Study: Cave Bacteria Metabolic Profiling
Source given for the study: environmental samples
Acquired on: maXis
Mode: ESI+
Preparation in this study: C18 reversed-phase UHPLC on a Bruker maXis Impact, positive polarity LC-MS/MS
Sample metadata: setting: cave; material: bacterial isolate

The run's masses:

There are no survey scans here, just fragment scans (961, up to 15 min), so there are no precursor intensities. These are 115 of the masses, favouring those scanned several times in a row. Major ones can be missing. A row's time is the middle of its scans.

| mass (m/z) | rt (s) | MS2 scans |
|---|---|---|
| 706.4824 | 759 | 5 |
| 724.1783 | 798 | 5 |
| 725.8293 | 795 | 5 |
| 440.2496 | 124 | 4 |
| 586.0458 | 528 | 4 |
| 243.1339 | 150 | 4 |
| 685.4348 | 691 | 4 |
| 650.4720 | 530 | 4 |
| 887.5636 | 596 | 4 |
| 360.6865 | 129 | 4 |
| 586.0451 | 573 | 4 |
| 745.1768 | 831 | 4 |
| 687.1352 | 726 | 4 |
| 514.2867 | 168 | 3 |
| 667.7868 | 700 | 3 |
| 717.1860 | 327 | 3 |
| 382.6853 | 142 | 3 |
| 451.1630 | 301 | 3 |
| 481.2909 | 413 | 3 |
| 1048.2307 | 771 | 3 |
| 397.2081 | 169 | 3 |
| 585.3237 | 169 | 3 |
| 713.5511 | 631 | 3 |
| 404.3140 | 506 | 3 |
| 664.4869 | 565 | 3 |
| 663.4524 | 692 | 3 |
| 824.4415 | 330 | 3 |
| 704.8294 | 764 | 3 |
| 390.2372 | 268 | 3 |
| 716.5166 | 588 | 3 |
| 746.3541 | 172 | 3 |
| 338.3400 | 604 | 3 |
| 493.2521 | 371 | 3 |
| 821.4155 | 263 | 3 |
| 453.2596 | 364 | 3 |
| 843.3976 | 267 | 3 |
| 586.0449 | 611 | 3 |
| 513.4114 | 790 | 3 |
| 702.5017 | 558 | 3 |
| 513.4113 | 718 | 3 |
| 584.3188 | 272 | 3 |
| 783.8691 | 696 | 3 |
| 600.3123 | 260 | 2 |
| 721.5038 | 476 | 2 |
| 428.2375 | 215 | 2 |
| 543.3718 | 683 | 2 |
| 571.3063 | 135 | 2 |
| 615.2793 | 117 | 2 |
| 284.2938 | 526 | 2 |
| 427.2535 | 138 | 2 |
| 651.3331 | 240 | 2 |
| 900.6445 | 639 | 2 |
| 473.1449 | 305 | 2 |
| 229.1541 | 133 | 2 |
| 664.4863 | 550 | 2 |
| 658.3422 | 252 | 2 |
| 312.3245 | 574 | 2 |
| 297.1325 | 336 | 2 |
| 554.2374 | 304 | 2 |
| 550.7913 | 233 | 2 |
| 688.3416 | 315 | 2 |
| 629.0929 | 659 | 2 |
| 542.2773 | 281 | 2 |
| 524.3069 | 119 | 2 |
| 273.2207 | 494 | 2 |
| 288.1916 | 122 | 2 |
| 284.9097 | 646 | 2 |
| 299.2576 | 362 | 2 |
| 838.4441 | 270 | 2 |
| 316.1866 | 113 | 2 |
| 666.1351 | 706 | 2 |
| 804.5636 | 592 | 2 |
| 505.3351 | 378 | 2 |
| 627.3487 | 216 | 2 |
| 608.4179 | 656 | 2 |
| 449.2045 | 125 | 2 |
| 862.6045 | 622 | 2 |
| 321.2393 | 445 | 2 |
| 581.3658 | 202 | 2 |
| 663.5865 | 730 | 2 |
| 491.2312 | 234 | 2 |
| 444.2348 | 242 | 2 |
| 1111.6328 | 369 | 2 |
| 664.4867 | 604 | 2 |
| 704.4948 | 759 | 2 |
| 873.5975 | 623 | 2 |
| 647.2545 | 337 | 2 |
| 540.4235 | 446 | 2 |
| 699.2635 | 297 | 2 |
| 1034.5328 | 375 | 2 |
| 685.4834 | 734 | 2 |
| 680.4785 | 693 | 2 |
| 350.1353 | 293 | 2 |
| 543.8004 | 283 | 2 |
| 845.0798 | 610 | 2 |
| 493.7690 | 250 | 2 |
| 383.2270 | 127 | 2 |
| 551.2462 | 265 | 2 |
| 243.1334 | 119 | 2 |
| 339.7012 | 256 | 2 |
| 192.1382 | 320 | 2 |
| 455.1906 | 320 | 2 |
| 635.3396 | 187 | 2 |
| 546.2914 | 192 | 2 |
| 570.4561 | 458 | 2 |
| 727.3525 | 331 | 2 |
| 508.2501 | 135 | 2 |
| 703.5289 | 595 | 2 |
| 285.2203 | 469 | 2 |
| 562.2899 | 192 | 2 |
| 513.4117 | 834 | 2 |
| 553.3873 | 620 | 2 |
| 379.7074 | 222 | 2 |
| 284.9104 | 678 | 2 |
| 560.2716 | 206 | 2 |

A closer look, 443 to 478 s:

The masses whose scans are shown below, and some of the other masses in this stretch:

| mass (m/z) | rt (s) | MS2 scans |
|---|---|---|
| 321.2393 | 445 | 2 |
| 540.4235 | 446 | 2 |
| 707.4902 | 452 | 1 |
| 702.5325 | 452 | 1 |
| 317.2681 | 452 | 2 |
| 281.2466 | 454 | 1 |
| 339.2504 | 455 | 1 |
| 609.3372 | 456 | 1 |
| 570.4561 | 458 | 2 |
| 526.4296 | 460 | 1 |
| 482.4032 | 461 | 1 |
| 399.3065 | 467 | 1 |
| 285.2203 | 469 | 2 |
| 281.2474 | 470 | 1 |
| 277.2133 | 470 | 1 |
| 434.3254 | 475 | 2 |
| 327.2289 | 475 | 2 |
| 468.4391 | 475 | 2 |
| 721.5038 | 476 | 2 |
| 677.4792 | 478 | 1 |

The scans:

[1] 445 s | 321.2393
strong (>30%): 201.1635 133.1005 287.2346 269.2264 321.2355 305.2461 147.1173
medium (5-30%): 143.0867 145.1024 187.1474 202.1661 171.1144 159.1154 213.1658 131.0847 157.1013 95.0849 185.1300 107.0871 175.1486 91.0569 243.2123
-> Tentative composition C20H33O3+. (p = 0.60).
Annotated peaks: 95.0849 = C7H11+; 107.0871 = C8H11+; 131.0847 = C10H11+; 133.1005 = C10H13+; 143.0867 = C11H11+; 145.1024 = C11H13+; 147.1173 = C11H15+; 157.1013 = C12H13+; 159.1154 = C12H15+; 175.1486 = C13H19+; 187.1474 = C14H19+; 201.1635 = C15H21+; 243.2123 = C18H27+ (C2H6O3 lost)

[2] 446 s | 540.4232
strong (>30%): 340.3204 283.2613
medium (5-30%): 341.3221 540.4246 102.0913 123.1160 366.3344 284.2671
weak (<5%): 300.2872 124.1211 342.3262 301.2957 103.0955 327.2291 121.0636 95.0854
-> Likely formula C31H57NO6 ([M+H]+, ion C31H58NO6+). (p = 0.80). Class: Fatty Acyls.
Possible structures for C31H57NO6 [M+H]+ (probability): CCCCCCCCCCCCCCCC(=O)OCCN1C(C)(C)CC(OC(=O)CCC(=O)O)CC1(C)C (in silico) 0.23; not listed 0.77
Annotated peaks: 102.0913 = C5H12NO+; 123.1160 = C9H15+; 283.2613 = C18H35O2+; 300.2872 = C18H38NO2+; 340.3204 = C21H42NO2+; 366.3344 = C23H44NO2+; 540.4246 = C31H58NO6+ (precursor)

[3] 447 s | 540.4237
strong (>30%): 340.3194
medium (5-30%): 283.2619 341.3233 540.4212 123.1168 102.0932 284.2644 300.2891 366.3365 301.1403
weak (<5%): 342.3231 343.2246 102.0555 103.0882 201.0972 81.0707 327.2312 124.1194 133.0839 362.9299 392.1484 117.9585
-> Likely formula C31H57NO6 ([M+H]+, ion C31H58NO6+). (p = 0.78). Class: Fatty Acyls.
Possible structures for C31H57NO6 [M+H]+ (probability): CCCCCCCCCCCCCCCC(=O)OCCN1C(C)(C)CC(OC(=O)CCC(=O)O)CC1(C)C (in silico) 0.23; not listed 0.77
Annotated peaks: 102.0932 = C5H12NO+; 123.1168 = C9H15+; 283.2619 = C18H35O2+; 300.2891 = C18H38NO2+; 340.3194 = C21H42NO2+; 366.3365 = C23H44NO2+; 540.4212 = C31H58NO6+ (precursor)

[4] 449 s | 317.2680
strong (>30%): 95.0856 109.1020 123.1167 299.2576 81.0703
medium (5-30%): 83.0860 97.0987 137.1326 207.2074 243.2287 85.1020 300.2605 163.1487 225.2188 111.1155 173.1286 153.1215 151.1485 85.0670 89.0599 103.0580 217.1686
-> A weak lead: MG 15:0, C18H36O4, [M+H]+. (p = 0.58).
Annotated peaks: 81.0703 = C6H9+; 83.0860 = C6H11+; 85.1020 = C6H13+; 95.0856 = C7H11+; 109.1020 = C8H13+; 111.1155 = C8H15+; 123.1167 = C9H15+; 137.1326 = C10H17+; 151.1485 = C11H19+; 163.1487 = C12H19+; 225.2188 = C15H29O+ (C3H8O3 lost); 299.2576 = C18H35O3+ (H2O lost)

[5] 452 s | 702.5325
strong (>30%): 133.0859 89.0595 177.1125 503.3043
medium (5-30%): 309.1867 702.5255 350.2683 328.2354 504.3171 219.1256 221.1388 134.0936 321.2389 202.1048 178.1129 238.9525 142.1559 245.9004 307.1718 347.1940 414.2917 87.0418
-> Tentative composition C35H76NO12+. (p = 0.58).
Possible structures for C35H72O12 [M+NH4]+ (probability): CCCCCCCCCCCCCOCCOCCOCCOCCOCCOCCOCCOCCOCCOCCOCCO 0.14; not listed 0.86
Annotated peaks: 89.0595 = C4H9O2+; 133.0859 = C6H13O3+; 177.1125 = C8H17O4+; 221.1388 = C10H21O5+; 309.1867 = C21H25O2+; 321.2389 = C20H33O3+; 350.2683 = C21H36NO3+; 503.3043 = C22H47O12+

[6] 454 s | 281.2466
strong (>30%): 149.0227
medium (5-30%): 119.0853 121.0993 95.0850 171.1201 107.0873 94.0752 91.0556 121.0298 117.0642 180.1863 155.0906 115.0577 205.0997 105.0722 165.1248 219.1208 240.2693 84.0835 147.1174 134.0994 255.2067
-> Tentative composition C18H33O2+. A better scan would help confirm this. Much of the strong signal is not assigned to this ion.

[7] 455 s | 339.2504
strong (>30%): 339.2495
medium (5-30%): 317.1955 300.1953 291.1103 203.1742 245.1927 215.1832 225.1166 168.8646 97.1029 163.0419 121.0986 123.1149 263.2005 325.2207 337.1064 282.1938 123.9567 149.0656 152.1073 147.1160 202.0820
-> Appears at about the same time as scan 4, and the two masses fit one molecule, C18H36O4, as [M+H]+ there and [M+Na]+ here. The ion is then C18H36NaO4+.

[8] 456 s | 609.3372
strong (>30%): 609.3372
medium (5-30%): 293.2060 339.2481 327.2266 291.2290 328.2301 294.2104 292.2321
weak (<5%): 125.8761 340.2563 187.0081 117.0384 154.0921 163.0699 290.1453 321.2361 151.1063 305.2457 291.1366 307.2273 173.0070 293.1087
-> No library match. No formula scored well. Fragments with one fitting formula: 151.1063 C5H15N2O3+.

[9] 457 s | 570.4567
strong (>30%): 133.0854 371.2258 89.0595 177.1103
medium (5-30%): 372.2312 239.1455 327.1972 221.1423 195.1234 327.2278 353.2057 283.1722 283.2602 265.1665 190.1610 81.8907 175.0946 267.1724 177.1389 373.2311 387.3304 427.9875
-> Likely formula C29H60O9 ([M+NH4]+, ion C29H64NO9+). (p = 0.82). Class: Organooxygen compounds. A better scan would help confirm this.
Possible structures for C29H60O9 [M+NH4]+ (probability): CCCCCCCCCCCC(C)OCCOCCOCCOCCOCCOCCOCCOCCO 0.22; CCCCCCCCCCCCCOCCOCCOCCOCCOCCOCCOCCOCCO 0.15; not listed 0.63
Annotated peaks: 89.0595 = C4H9O2+; 133.0854 = C6H13O3+; 175.0946 = C8H15O4+; 177.1103 = C8H17O4+; 190.1610 = C13H20N+; 195.1234 = C8H19O5+; 239.1455 = C17H19O+; 265.1665 = C12H25O6+; 267.1724 = C19H23O+; 283.2602 = C18H35O2+; 371.2258 = C16H35O9+

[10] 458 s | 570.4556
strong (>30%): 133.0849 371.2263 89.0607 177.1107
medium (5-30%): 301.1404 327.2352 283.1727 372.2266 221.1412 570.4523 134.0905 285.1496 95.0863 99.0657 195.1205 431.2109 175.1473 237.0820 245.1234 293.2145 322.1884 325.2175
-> Likely formula C29H60O9 ([M+NH4]+, ion C29H64NO9+). A better scan would help confirm this. (p = 0.80).
Possible structures for C29H60O9 [M+NH4]+ (probability): CCCCCCCCCCCC(C)OCCOCCOCCOCCOCCOCCOCCOCCO 0.20; CCCCCCCCCCCCCOCCOCCOCCOCCOCCOCCOCCOCCO 0.13; not listed 0.67
Annotated peaks: 89.0607 = C4H9O2+; 95.0863 = C7H11+; 133.0849 = C6H13O3+; 175.1473 = C13H19+; 177.1107 = C8H17O4+; 195.1205 = C8H19O5+; 283.1727 = C12H27O7+; 371.2263 = C16H35O9+; 372.2266 = C15H34NO9+; 570.4523 = C29H64NO9+ (precursor)

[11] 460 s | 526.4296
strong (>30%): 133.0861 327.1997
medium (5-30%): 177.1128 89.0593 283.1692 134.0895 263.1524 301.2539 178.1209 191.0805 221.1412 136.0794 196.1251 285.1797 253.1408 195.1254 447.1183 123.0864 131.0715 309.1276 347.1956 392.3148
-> Likely formula C27H56O8 ([M+NH4]+, ion C27H60NO8+). (p = 0.85). Class: Organooxygen compounds. A better scan would help confirm this.
Possible structures for C27H56O8 [M+NH4]+ (probability): CCCCCCCCCCCCCOCCOCCOCCOCCOCCOCCOCCO 0.15; CCCCCCCCCCCC(C)OCCOCCOCCOCCOCCOCCOCCO (in silico) 0.05; not listed 0.80
Annotated peaks: 131.0715 = C6H11O3+; 178.1209 = C11H16NO+; 253.1408 = C14H21O4+; 327.1997 = C14H31O8+

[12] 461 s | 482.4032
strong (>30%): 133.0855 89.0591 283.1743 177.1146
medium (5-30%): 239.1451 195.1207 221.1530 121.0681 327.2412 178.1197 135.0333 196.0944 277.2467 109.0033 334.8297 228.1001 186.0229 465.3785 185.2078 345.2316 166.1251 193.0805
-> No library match. No formula scored well. Losses from the precursor: NH3 to 465.3785. Fragments with one fitting formula: 89.0591 C4H9O2+.

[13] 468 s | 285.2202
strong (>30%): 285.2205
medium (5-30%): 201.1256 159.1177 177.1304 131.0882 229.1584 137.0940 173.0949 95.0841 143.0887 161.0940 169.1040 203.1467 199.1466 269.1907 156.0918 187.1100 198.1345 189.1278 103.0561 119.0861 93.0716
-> Tentative composition C20H29O+. (p = 0.87).
Annotated peaks: 93.0716 = C7H9+; 95.0841 = C7H11+; 103.0561 = C8H7+; 119.0861 = C9H11+; 159.1177 = C12H15+; 173.0949 = C12H13O+; 187.1100 = C13H15O+ (C7H14 lost); 189.1278 = C13H17O+ (C7H12 lost); 199.1466 = C15H19+ (C5H10O lost); 201.1256 = C14H17O+ (C6H12 lost); 229.1584 = C16H21O+ (C4H8 lost); 269.1907 = C19H25O+ (CH4 lost); 285.2205 = C20H29O+ (precursor)

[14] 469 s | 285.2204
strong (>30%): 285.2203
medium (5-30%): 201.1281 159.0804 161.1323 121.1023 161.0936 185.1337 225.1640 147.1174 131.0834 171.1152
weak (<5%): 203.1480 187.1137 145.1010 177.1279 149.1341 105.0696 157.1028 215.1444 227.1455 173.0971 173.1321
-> Tentative composition C20H29O+. (p = 0.67).
Annotated peaks: 105.0696 = C8H9+; 121.1023 = C9H13+; 145.1010 = C11H13+; 147.1174 = C11H15+; 149.1341 = C11H17+; 157.1028 = C12H13+; 159.0804 = C11H11O+; 161.1323 = C12H17+; 171.1152 = C13H15+; 173.0971 = C12H13O+; 173.1321 = C13H17+; 177.1279 = C12H17O+; 185.1337 = C14H17+; 187.1137 = C13H15O+ (C7H14 lost); 201.1281 = C14H17O+ (C6H12 lost); 215.1444 = C15H19O+ (C5H10 lost); 225.1640 = C17H21+ (C3H8O lost); 227.1455 = C16H19O+ (C4H10 lost); 285.2203 = C20H29O+ (precursor)

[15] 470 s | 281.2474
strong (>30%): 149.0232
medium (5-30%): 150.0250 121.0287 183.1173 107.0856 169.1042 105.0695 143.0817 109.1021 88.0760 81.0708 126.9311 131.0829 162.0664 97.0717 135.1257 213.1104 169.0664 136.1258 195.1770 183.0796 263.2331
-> Tentative composition C18H33O2+. Much of the strong signal is not assigned to this ion.

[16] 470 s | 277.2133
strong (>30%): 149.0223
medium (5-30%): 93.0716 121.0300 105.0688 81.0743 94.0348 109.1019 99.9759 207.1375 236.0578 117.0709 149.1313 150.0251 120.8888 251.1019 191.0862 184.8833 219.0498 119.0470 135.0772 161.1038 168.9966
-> Tentative composition C18H29O2+. A better scan would help confirm this. Much of the strong signal is not assigned to this ion.

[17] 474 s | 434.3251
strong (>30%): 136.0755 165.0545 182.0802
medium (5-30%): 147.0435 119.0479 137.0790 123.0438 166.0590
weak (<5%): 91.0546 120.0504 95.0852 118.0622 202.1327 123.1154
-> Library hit: C(c1ccc(O)cc1)C(NC(=O)CCCCCCCCCCCCCCCC)C(=O)O; C26H43NO4; [M+H]+. Chain, branch and double-bond positions are not determined.
Annotated peaks: 91.0546 = C7H7+; 95.0852 = C7H11+; 119.0479 = C8H7O+; 123.0438 = C7H7O2+; 136.0755 = C8H10NO+; 147.0435 = C9H7O2+; 165.0545 = C9H9O3+; 182.0802 = C9H12NO3+

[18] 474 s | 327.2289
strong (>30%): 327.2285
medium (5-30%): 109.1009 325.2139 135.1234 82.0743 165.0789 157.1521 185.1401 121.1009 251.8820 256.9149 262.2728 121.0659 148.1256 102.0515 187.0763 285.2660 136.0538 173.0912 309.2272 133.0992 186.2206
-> Composition C20H32NaO2+; not identified further. Another ion of the same compound would help confirm this.

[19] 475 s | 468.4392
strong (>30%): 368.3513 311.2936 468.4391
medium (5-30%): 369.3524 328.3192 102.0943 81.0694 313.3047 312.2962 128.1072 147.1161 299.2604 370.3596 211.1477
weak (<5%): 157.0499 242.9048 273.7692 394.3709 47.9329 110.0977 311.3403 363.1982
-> Tentatively CCCCCCCCCCCCCCCCCC(=O)OCCN1C(C)(C)CC(O)CC1(C)C or a related isomer (C29H57NO3, [M+H]+). (p = 0.57). Class: Fatty Acyls.
Annotated peaks: 81.0694 = C6H9+; 110.0977 = C7H12N+; 128.1072 = C7H14NO+; 147.1161 = C11H15+; 299.2604 = C18H35O3+; 311.2936 = C20H39O2+; 328.3192 = C20H42NO2+; 368.3513 = C23H46NO2+; 394.3709 = C25H48NO2+ (C4H10O lost); 468.4391 = C29H58NO3+ (precursor)

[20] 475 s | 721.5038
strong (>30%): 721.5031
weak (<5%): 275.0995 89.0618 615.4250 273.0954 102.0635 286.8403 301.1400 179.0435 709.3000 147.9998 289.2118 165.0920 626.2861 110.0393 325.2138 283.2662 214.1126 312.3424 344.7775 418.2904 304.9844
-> Tentative composition C38H74O10P+. A better scan would help confirm this.

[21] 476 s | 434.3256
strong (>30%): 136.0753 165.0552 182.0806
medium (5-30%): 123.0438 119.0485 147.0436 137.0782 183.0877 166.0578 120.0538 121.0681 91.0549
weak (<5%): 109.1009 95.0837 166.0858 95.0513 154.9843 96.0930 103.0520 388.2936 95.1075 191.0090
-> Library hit: CCCCCCCCCCCCCCCCC(=O)NC(Cc1ccc(O)cc1)C(=O)O; C26H43NO4; [M+H]+. Branching and double-bond position are not determined by this spectrum.
Annotated peaks: 91.0549 = C7H7+; 95.0837 = C7H11+; 109.1009 = C8H13+; 119.0485 = C8H7O+; 123.0438 = C7H7O2+; 136.0753 = C8H10NO+; 147.0436 = C9H7O2+; 165.0552 = C9H9O3+; 182.0806 = C9H12NO3+

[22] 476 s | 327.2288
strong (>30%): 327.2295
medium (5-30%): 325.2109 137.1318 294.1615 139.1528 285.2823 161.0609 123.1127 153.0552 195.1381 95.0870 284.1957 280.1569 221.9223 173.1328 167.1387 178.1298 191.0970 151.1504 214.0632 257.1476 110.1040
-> Composition C20H32NaO2+; not identified further. Another ion of the same compound would help confirm this.

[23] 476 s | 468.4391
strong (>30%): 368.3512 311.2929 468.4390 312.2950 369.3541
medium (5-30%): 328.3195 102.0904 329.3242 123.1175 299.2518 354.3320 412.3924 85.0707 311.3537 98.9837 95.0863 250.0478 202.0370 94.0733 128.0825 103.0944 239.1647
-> Tentatively CCCCCCCCCCCCCCCCCC(=O)OCCN1C(C)(C)CC(O)CC1(C)C or a related isomer (C29H57NO3, [M+H]+). (p = 0.57). Class: Fatty Acyls.
Annotated peaks: 95.0863 = C7H11+; 102.0904 = C5H12NO+; 123.1175 = C9H15+; 239.1647 = C14H23O3+; 311.2929 = C20H39O2+; 328.3195 = C20H42NO2+; 368.3512 = C23H46NO2+; 468.4390 = C29H58NO3+ (precursor)

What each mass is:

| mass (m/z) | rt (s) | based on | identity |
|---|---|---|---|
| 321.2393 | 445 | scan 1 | tentatively C20H33O3+ |
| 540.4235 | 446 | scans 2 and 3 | probably C31H57NO6 [M+H]+ |
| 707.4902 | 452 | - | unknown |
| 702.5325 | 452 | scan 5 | tentatively C35H76NO12+ |
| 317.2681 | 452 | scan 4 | tentatively MG 15:0, C18H36O4 [M+H]+ |
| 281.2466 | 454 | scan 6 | tentatively C18H33O2+ (the spectrum may be mixed) |
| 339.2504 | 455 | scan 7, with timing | probably [M+Na]+ of the molecule that gives 317.2681 (tentatively MG 15:0) |
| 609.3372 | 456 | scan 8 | unknown |
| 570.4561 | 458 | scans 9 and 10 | probably C29H60O9 [M+NH4]+ |
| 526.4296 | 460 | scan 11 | probably C27H56O8 [M+NH4]+ |
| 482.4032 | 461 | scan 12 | unknown |
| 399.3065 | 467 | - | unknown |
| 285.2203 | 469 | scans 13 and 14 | tentatively C20H29O+ |
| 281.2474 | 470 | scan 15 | tentatively C18H33O2+ (the spectrum may be mixed) |
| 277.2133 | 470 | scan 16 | tentatively C18H29O2+ (the spectrum may be mixed) |
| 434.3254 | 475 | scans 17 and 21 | putatively CCCCCCCCCCCCCCCCC(=O)NC(Cc1ccc(O)cc1)C(=O)O or an isomer, C26H43NO4 [M+H]+ |
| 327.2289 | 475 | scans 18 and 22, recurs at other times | probably C20H32NaO2+ (perhaps background, or a peak's tail) |
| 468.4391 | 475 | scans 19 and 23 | tentatively CCCCCCCCCCCCCCCCCC(=O)OCCN1C(C)(C)CC(O)CC1(C)C or an isomer, C29H57NO3 [M+H]+, usually a lab contaminant |
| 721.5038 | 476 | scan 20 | tentatively C38H74O10P+ |
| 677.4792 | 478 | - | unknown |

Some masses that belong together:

- At 452 s, 2 masses probably come from one molecule, tentatively MG 15:0 (C18H36O4): 317.2681 [M+H]+ and 339.2504 [M+Na]+.